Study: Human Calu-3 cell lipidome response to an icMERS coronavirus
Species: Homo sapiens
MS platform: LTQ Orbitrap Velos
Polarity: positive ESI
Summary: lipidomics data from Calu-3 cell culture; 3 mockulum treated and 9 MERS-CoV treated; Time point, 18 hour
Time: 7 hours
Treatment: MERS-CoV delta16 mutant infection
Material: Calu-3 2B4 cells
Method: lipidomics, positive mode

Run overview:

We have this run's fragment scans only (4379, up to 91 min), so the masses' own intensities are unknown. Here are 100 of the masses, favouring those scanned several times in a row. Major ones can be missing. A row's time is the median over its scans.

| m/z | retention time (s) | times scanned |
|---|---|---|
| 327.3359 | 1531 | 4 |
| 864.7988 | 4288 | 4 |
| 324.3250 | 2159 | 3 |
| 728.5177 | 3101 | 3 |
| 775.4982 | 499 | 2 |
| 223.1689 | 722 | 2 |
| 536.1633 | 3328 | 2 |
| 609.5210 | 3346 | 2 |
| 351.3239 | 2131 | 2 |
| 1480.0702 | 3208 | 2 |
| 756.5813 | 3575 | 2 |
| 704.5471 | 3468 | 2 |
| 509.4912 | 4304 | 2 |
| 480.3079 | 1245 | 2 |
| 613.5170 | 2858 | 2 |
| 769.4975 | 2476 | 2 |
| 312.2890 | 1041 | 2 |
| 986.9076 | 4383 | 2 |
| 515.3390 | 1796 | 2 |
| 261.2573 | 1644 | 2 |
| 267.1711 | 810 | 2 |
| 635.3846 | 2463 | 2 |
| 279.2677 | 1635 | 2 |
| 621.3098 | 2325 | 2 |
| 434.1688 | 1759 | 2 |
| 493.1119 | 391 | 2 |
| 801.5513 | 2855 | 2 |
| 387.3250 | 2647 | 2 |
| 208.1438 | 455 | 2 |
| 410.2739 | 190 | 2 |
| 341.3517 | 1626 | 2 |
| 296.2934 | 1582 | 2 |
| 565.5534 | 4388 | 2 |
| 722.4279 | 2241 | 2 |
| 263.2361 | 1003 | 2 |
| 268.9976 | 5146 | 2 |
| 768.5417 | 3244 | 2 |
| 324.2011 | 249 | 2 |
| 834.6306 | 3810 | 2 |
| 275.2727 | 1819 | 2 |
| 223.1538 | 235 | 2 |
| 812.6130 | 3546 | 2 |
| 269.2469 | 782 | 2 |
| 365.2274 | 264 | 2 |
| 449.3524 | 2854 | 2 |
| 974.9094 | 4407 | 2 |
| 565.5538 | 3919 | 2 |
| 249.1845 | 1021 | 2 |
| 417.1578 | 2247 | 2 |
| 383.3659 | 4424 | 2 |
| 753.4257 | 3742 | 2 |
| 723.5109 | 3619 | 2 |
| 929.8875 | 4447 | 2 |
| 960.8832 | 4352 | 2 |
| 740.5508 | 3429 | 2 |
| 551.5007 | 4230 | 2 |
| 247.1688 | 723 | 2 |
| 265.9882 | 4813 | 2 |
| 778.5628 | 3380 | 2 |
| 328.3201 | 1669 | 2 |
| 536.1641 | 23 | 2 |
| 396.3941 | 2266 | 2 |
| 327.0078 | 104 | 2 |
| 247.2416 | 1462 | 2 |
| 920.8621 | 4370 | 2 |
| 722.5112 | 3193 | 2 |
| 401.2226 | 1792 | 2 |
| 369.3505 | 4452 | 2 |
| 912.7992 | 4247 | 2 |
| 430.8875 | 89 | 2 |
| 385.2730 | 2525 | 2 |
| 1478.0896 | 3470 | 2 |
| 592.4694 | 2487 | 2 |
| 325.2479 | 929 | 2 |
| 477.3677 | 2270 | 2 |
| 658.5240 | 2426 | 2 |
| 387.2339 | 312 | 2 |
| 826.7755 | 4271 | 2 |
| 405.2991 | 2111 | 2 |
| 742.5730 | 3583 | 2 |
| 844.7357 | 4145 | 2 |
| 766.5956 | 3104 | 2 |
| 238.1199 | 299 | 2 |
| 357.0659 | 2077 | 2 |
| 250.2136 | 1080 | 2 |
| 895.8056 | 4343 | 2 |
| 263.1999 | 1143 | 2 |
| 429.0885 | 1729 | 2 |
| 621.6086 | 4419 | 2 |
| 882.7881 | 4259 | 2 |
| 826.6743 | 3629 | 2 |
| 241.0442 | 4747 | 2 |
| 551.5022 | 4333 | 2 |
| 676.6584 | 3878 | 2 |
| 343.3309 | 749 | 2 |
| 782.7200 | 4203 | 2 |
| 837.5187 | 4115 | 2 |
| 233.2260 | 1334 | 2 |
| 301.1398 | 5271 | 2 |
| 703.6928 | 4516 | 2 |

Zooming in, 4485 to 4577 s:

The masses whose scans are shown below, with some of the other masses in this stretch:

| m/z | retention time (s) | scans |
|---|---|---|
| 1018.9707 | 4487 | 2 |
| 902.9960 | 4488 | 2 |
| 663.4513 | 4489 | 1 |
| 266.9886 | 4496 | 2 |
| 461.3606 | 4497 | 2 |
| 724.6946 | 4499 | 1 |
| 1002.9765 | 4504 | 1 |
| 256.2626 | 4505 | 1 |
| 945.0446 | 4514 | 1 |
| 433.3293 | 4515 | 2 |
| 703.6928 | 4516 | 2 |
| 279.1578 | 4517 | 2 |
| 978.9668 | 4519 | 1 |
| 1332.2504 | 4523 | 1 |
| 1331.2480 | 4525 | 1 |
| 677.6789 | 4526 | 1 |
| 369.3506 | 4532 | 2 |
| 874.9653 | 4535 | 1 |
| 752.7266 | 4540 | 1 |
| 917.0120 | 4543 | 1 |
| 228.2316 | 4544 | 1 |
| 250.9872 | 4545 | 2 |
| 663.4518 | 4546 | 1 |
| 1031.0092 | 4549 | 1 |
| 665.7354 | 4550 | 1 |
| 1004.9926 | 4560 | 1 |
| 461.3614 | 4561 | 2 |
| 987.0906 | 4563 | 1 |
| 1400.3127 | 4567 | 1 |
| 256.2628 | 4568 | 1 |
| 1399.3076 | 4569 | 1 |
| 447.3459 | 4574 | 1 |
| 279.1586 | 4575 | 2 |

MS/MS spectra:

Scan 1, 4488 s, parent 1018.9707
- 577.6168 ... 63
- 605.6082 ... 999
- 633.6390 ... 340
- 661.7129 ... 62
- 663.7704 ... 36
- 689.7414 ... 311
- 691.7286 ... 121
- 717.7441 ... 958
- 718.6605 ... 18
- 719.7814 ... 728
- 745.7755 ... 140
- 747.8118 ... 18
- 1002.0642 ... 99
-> Composition C65H128NO6+; not identified further. This scan alone may not settle the call.

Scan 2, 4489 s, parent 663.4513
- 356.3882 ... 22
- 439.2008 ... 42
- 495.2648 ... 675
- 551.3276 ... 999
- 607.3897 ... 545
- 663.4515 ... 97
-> [M+H]+ of C42H63O4P; best candidate, uncertain: Tris(2,4-di-tert-butylphenyl)phosphate, CC(C)(C)c1ccc(OP(=O)(Oc2ccc(C(C)(C)C)cc2C(C)(C)C)Oc2ccc(C(C)(C)C)cc2C(C)(C)C)c(C(C)(C)C)c1.
Fragment ions: 663.4515 = C42H64O4P+ (precursor) | 607.3897 = C38H56O4P+ (loss of C4H8) | 551.3276 = C34H48O4P+ | 495.2648 = C30H40O4P+
Possible structures for C42H63O4P [M+H]+ (probability): Tris(2,4-di-tert-butylphenyl)phosphate, CC(C)(C)c1ccc(OP(=O)(Oc2ccc(C(C)(C)C)cc2C(C)(C)C)Oc2ccc(C(C)(C)C)cc2C(C)(C)C)c(C(C)(C)C)c1 (0.54) | tris(3,5-ditert-butylphenyl) phosphate, CC(C)(C)c1cc(OP(=O)(Oc2cc(C(C)(C)C)cc(C(C)(C)C)c2)Oc2cc(C(C)(C)C)cc(C(C)(C)C)c2)cc(C(C)(C)C)c1 (0.04) | not listed (0.42)

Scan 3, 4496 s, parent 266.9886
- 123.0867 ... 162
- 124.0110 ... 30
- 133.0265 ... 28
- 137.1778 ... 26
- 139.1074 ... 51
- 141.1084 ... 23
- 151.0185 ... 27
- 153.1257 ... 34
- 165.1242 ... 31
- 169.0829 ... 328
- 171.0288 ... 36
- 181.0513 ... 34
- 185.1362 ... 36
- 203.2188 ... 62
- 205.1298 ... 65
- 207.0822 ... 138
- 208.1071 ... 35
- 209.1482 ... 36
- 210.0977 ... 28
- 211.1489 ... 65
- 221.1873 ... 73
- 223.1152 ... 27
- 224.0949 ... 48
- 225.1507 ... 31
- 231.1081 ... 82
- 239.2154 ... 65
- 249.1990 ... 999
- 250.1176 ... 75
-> Likely inorganic or metal-containing ion. This scan alone may not settle the call.

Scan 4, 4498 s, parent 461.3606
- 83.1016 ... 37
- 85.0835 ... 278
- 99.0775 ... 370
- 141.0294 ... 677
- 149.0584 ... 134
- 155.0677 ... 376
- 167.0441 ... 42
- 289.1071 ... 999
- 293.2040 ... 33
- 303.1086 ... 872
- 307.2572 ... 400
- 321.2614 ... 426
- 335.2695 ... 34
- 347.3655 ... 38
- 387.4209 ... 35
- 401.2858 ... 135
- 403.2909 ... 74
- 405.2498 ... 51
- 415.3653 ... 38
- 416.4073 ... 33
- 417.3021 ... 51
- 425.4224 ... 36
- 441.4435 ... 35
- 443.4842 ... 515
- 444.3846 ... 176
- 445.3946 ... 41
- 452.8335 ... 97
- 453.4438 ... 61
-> Ion formula probably C29H49O4+. This scan alone may not settle the call. Some main peaks are unassigned, so the spectrum may be mixed.

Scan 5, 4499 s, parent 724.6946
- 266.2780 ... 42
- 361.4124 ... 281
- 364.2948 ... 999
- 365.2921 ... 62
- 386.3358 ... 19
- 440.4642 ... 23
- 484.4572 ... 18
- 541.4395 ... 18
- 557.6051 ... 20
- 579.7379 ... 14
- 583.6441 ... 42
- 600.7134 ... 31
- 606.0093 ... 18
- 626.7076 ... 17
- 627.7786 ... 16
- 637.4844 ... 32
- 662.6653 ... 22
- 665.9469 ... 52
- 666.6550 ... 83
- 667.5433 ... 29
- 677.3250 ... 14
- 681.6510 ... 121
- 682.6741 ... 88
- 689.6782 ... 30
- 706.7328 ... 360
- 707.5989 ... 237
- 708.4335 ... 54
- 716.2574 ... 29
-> Ion formula probably C49H90NO2+. This scan alone may not settle the call. Some main peaks are unassigned, so the spectrum may be mixed.

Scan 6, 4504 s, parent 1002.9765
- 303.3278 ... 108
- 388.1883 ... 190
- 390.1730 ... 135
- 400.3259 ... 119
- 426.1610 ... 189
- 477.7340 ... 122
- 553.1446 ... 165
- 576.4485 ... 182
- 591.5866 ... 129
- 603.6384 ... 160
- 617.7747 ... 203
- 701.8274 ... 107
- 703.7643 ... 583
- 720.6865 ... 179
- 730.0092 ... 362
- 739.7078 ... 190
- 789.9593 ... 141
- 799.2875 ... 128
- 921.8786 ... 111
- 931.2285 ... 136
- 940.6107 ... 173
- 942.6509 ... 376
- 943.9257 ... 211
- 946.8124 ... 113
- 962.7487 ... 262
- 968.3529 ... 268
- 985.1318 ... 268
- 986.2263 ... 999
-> Ion formula probably C65H128NO5+. This scan alone may not settle the call.

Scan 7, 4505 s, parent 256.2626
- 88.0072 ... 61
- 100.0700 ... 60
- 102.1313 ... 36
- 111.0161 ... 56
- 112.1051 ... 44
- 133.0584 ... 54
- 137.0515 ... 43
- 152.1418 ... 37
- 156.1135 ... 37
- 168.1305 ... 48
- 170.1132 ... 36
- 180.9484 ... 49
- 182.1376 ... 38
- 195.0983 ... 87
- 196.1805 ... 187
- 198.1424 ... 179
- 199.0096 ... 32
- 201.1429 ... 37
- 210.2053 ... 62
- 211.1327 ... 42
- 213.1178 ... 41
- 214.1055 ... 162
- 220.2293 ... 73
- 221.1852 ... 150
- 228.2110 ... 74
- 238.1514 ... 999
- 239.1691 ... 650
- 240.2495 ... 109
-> Ion formula probably C16H34NO+.

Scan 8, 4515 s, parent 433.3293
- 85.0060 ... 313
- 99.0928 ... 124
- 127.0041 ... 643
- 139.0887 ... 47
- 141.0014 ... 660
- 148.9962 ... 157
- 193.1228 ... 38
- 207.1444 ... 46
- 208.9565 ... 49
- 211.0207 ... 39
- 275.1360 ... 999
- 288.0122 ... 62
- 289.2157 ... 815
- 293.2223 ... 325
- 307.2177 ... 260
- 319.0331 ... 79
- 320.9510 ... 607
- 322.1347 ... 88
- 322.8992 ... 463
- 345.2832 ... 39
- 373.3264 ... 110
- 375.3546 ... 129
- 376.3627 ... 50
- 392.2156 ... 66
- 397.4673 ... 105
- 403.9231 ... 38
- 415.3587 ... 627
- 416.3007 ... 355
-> Ion formula probably C27H45O4+. This scan alone may not settle the call. Some main peaks are unassigned, so the spectrum may be mixed.

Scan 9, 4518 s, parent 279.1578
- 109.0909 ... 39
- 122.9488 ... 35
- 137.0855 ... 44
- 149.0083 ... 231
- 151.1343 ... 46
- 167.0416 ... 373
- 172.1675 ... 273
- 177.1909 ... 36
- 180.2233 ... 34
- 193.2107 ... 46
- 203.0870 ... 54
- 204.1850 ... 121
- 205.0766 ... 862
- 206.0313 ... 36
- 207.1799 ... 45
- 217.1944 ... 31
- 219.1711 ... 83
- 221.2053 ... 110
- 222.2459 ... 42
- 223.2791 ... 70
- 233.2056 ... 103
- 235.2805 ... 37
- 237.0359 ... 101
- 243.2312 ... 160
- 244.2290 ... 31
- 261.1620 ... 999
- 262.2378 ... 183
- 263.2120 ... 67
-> Composition C16H23O4+; not identified further. This scan alone may not settle the call. Some main peaks are unassigned, so the spectrum may be mixed.

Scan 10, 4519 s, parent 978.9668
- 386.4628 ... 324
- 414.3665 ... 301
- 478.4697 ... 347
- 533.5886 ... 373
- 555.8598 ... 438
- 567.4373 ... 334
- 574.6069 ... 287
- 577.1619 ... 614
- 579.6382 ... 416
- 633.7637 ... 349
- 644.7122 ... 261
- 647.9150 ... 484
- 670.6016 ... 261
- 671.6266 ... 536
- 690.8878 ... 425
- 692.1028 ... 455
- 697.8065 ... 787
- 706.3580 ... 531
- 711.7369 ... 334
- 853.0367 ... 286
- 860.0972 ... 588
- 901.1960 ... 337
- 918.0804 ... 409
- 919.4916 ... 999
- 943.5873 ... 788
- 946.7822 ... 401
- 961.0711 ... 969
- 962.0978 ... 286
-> Ion formula probably C63H126NO5+. The selected precursor is its M+2 isotope peak.

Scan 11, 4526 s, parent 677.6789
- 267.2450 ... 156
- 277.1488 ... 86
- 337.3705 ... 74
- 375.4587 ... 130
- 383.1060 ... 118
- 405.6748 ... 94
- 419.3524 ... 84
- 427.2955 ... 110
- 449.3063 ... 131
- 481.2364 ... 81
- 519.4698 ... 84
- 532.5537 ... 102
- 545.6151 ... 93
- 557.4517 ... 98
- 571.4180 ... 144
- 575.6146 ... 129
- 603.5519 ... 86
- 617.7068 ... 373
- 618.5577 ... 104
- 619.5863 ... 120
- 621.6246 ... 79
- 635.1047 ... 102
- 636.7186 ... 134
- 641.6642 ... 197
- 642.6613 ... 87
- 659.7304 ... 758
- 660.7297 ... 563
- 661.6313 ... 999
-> Ion formula probably C45H89O3+. This scan alone may not settle the call.

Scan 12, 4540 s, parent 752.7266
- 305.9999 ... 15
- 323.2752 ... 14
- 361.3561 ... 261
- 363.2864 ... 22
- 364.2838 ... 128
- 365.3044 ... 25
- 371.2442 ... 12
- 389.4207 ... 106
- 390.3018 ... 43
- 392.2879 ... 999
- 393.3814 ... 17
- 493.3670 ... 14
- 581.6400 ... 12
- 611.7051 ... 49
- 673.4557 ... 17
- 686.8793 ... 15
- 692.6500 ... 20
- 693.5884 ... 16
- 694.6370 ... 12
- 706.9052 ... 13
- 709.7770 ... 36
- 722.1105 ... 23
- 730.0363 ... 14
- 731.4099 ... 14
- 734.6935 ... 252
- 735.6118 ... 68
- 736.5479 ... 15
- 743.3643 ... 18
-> Ion formula probably C51H94NO2+. This scan alone may not settle the call. Some main peaks are unassigned, so the spectrum may be mixed.

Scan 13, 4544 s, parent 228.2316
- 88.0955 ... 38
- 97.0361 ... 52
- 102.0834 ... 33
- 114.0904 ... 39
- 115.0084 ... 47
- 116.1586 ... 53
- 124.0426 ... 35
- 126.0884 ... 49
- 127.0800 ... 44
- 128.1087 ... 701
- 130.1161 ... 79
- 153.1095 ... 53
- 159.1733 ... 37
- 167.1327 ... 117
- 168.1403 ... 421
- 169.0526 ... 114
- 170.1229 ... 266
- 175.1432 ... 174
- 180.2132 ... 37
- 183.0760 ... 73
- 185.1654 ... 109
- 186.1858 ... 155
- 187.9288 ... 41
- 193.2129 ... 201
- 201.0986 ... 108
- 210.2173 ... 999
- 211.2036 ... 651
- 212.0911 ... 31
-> Ion formula probably C14H30NO+.

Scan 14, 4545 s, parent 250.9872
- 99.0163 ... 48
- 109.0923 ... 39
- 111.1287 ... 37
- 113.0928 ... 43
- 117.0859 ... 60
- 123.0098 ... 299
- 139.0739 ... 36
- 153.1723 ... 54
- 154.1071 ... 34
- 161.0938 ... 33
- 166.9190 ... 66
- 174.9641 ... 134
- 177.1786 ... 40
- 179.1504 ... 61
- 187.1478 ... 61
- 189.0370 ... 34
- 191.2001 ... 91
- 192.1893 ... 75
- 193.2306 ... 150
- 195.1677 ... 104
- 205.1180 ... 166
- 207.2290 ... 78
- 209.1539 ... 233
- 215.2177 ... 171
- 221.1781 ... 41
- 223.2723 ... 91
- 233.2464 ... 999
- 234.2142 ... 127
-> Likely inorganic or metal-containing ion. This scan alone may not settle the call.

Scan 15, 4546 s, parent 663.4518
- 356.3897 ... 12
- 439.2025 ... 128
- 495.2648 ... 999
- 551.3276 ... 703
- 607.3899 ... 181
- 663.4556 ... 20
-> [M+H]+ of C42H63O4P; best candidate, uncertain: Tris(2,4-di-tert-butylphenyl)phosphate, CC(C)(C)c1ccc(OP(=O)(Oc2ccc(C(C)(C)C)cc2C(C)(C)C)Oc2ccc(C(C)(C)C)cc2C(C)(C)C)c(C(C)(C)C)c1. Likely class: Organic phosphoric acids and derivatives.
Fragment ions: 663.4556 = C42H64O4P+ (precursor) | 607.3899 = C38H56O4P+ (loss of C4H8) | 551.3276 = C34H48O4P+ | 495.2648 = C30H40O4P+ | 439.2025 = C26H32O4P+
Possible structures for C42H63O4P [M+H]+ (probability): Tris(2,4-di-tert-butylphenyl)phosphate, CC(C)(C)c1ccc(OP(=O)(Oc2ccc(C(C)(C)C)cc2C(C)(C)C)Oc2ccc(C(C)(C)C)cc2C(C)(C)C)c(C(C)(C)C)c1 (0.54) | tris(3,5-ditert-butylphenyl) phosphate, CC(C)(C)c1cc(OP(=O)(Oc2cc(C(C)(C)C)cc(C(C)(C)C)c2)Oc2cc(C(C)(C)C)cc(C(C)(C)C)c2)cc(C(C)(C)C)c1 (0.04) | not listed (0.42)

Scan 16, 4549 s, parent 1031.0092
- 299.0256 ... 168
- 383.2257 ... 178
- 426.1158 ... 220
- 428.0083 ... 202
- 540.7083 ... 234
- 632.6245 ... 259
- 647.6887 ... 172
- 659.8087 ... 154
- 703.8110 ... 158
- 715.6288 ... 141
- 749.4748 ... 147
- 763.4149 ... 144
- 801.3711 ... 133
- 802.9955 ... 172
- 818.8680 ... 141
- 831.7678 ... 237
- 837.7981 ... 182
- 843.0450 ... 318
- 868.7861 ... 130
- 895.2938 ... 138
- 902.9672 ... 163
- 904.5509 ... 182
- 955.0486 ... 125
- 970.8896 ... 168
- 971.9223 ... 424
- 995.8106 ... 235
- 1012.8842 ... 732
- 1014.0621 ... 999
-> Ion formula probably C67H132NO5+. This scan alone may not settle the call.

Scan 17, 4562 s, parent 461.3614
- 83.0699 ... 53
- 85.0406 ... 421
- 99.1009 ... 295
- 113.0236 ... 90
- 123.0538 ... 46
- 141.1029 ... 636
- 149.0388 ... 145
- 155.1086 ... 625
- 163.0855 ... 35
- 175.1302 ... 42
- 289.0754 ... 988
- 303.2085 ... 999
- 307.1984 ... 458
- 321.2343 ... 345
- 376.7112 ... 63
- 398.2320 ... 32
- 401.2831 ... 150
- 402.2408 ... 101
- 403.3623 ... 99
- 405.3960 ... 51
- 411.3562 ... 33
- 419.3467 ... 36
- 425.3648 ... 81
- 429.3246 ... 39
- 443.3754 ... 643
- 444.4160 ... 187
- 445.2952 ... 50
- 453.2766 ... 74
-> Ion formula probably C29H49O4+. This scan alone may not settle the call. Some main peaks are unassigned, so the spectrum may be mixed.

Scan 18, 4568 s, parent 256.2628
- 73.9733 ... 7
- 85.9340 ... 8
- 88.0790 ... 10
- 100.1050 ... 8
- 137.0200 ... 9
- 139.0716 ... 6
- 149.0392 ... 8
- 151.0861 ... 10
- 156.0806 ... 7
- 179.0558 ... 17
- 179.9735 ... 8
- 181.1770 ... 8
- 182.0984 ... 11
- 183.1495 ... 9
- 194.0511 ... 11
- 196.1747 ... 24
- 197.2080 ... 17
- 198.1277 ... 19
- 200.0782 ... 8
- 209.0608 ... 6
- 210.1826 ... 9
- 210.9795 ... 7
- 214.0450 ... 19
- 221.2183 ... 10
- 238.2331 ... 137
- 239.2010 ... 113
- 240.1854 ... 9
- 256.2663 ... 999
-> Not annotated.

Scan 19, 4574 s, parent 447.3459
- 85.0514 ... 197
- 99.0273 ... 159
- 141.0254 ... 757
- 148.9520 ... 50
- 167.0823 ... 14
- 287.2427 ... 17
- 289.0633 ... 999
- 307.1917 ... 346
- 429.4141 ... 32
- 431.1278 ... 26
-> Ion formula probably C28H47O4+. This scan alone may not settle the call. Some main peaks are unassigned, so the spectrum may be mixed.

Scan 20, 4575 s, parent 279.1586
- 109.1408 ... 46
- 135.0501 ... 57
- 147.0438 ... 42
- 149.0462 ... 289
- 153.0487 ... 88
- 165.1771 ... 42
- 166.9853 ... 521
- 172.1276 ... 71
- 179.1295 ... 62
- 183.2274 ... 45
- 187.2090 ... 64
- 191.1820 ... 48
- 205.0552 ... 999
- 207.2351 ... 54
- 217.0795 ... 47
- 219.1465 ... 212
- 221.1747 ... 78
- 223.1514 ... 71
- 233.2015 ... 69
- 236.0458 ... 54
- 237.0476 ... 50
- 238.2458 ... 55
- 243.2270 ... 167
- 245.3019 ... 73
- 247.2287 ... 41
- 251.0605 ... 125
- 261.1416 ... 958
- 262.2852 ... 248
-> Composition C16H23O4+; not identified further. This scan alone may not settle the call. Some main peaks are unassigned, so the spectrum may be mixed.

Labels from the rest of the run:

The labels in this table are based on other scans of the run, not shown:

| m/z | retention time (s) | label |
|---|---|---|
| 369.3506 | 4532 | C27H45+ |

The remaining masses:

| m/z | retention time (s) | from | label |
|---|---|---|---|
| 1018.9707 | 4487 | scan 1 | probably C65H128NO6+ |
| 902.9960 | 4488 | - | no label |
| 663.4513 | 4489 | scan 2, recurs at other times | tentatively Tris(2,4-di-tert-butylphenyl)phosphate, C42H63O4P [M+H]+, usually a lab contaminant (perhaps background, or a peak's tail) |
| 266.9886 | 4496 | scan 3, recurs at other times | probably an inorganic or metal-containing ion (perhaps background, or a peak's tail) |
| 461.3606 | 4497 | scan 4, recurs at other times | tentatively C29H49O4+ (the spectrum may be mixed) (perhaps background, or a peak's tail) |
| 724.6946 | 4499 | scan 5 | tentatively C49H90NO2+ (the spectrum may be mixed) |
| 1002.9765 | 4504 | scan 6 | tentatively C65H128NO5+ |
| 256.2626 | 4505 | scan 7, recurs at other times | tentatively C16H34NO+ (perhaps background, or a peak's tail) |
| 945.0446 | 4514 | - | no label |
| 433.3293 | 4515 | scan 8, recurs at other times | tentatively C27H45O4+ (the spectrum may be mixed) (perhaps background, or a peak's tail) |
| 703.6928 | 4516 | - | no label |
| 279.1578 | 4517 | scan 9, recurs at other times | probably C16H23O4+ (the spectrum may be mixed) (perhaps background, or a peak's tail) |
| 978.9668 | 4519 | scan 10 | perhaps an isotope peak of C63H126NO5+ |
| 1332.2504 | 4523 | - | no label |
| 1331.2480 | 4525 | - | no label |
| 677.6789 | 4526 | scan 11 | tentatively C45H89O3+ |
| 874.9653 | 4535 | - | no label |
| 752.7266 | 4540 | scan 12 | tentatively C51H94NO2+ (the spectrum may be mixed) |
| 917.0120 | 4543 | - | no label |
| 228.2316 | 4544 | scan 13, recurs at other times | tentatively C14H30NO+ (perhaps background, or a peak's tail) |
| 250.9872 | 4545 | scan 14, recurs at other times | probably an inorganic or metal-containing ion (perhaps background, or a peak's tail) |
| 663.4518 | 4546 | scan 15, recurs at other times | tentatively Tris(2,4-di-tert-butylphenyl)phosphate, C42H63O4P [M+H]+, usually a lab contaminant (perhaps background, or a peak's tail) |
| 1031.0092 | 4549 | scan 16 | tentatively C67H132NO5+ |
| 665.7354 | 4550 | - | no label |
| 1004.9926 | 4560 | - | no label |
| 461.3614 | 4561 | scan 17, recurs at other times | tentatively C29H49O4+ (the spectrum may be mixed) (perhaps background, or a peak's tail) |
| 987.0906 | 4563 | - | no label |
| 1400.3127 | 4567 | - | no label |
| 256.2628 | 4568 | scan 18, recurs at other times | no label (perhaps background, or a peak's tail) |
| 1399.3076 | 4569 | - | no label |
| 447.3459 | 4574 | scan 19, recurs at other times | tentatively C28H47O4+ (the spectrum may be mixed) (perhaps background, or a peak's tail) |
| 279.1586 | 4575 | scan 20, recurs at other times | probably C16H23O4+ (the spectrum may be mixed) (perhaps background, or a peak's tail) |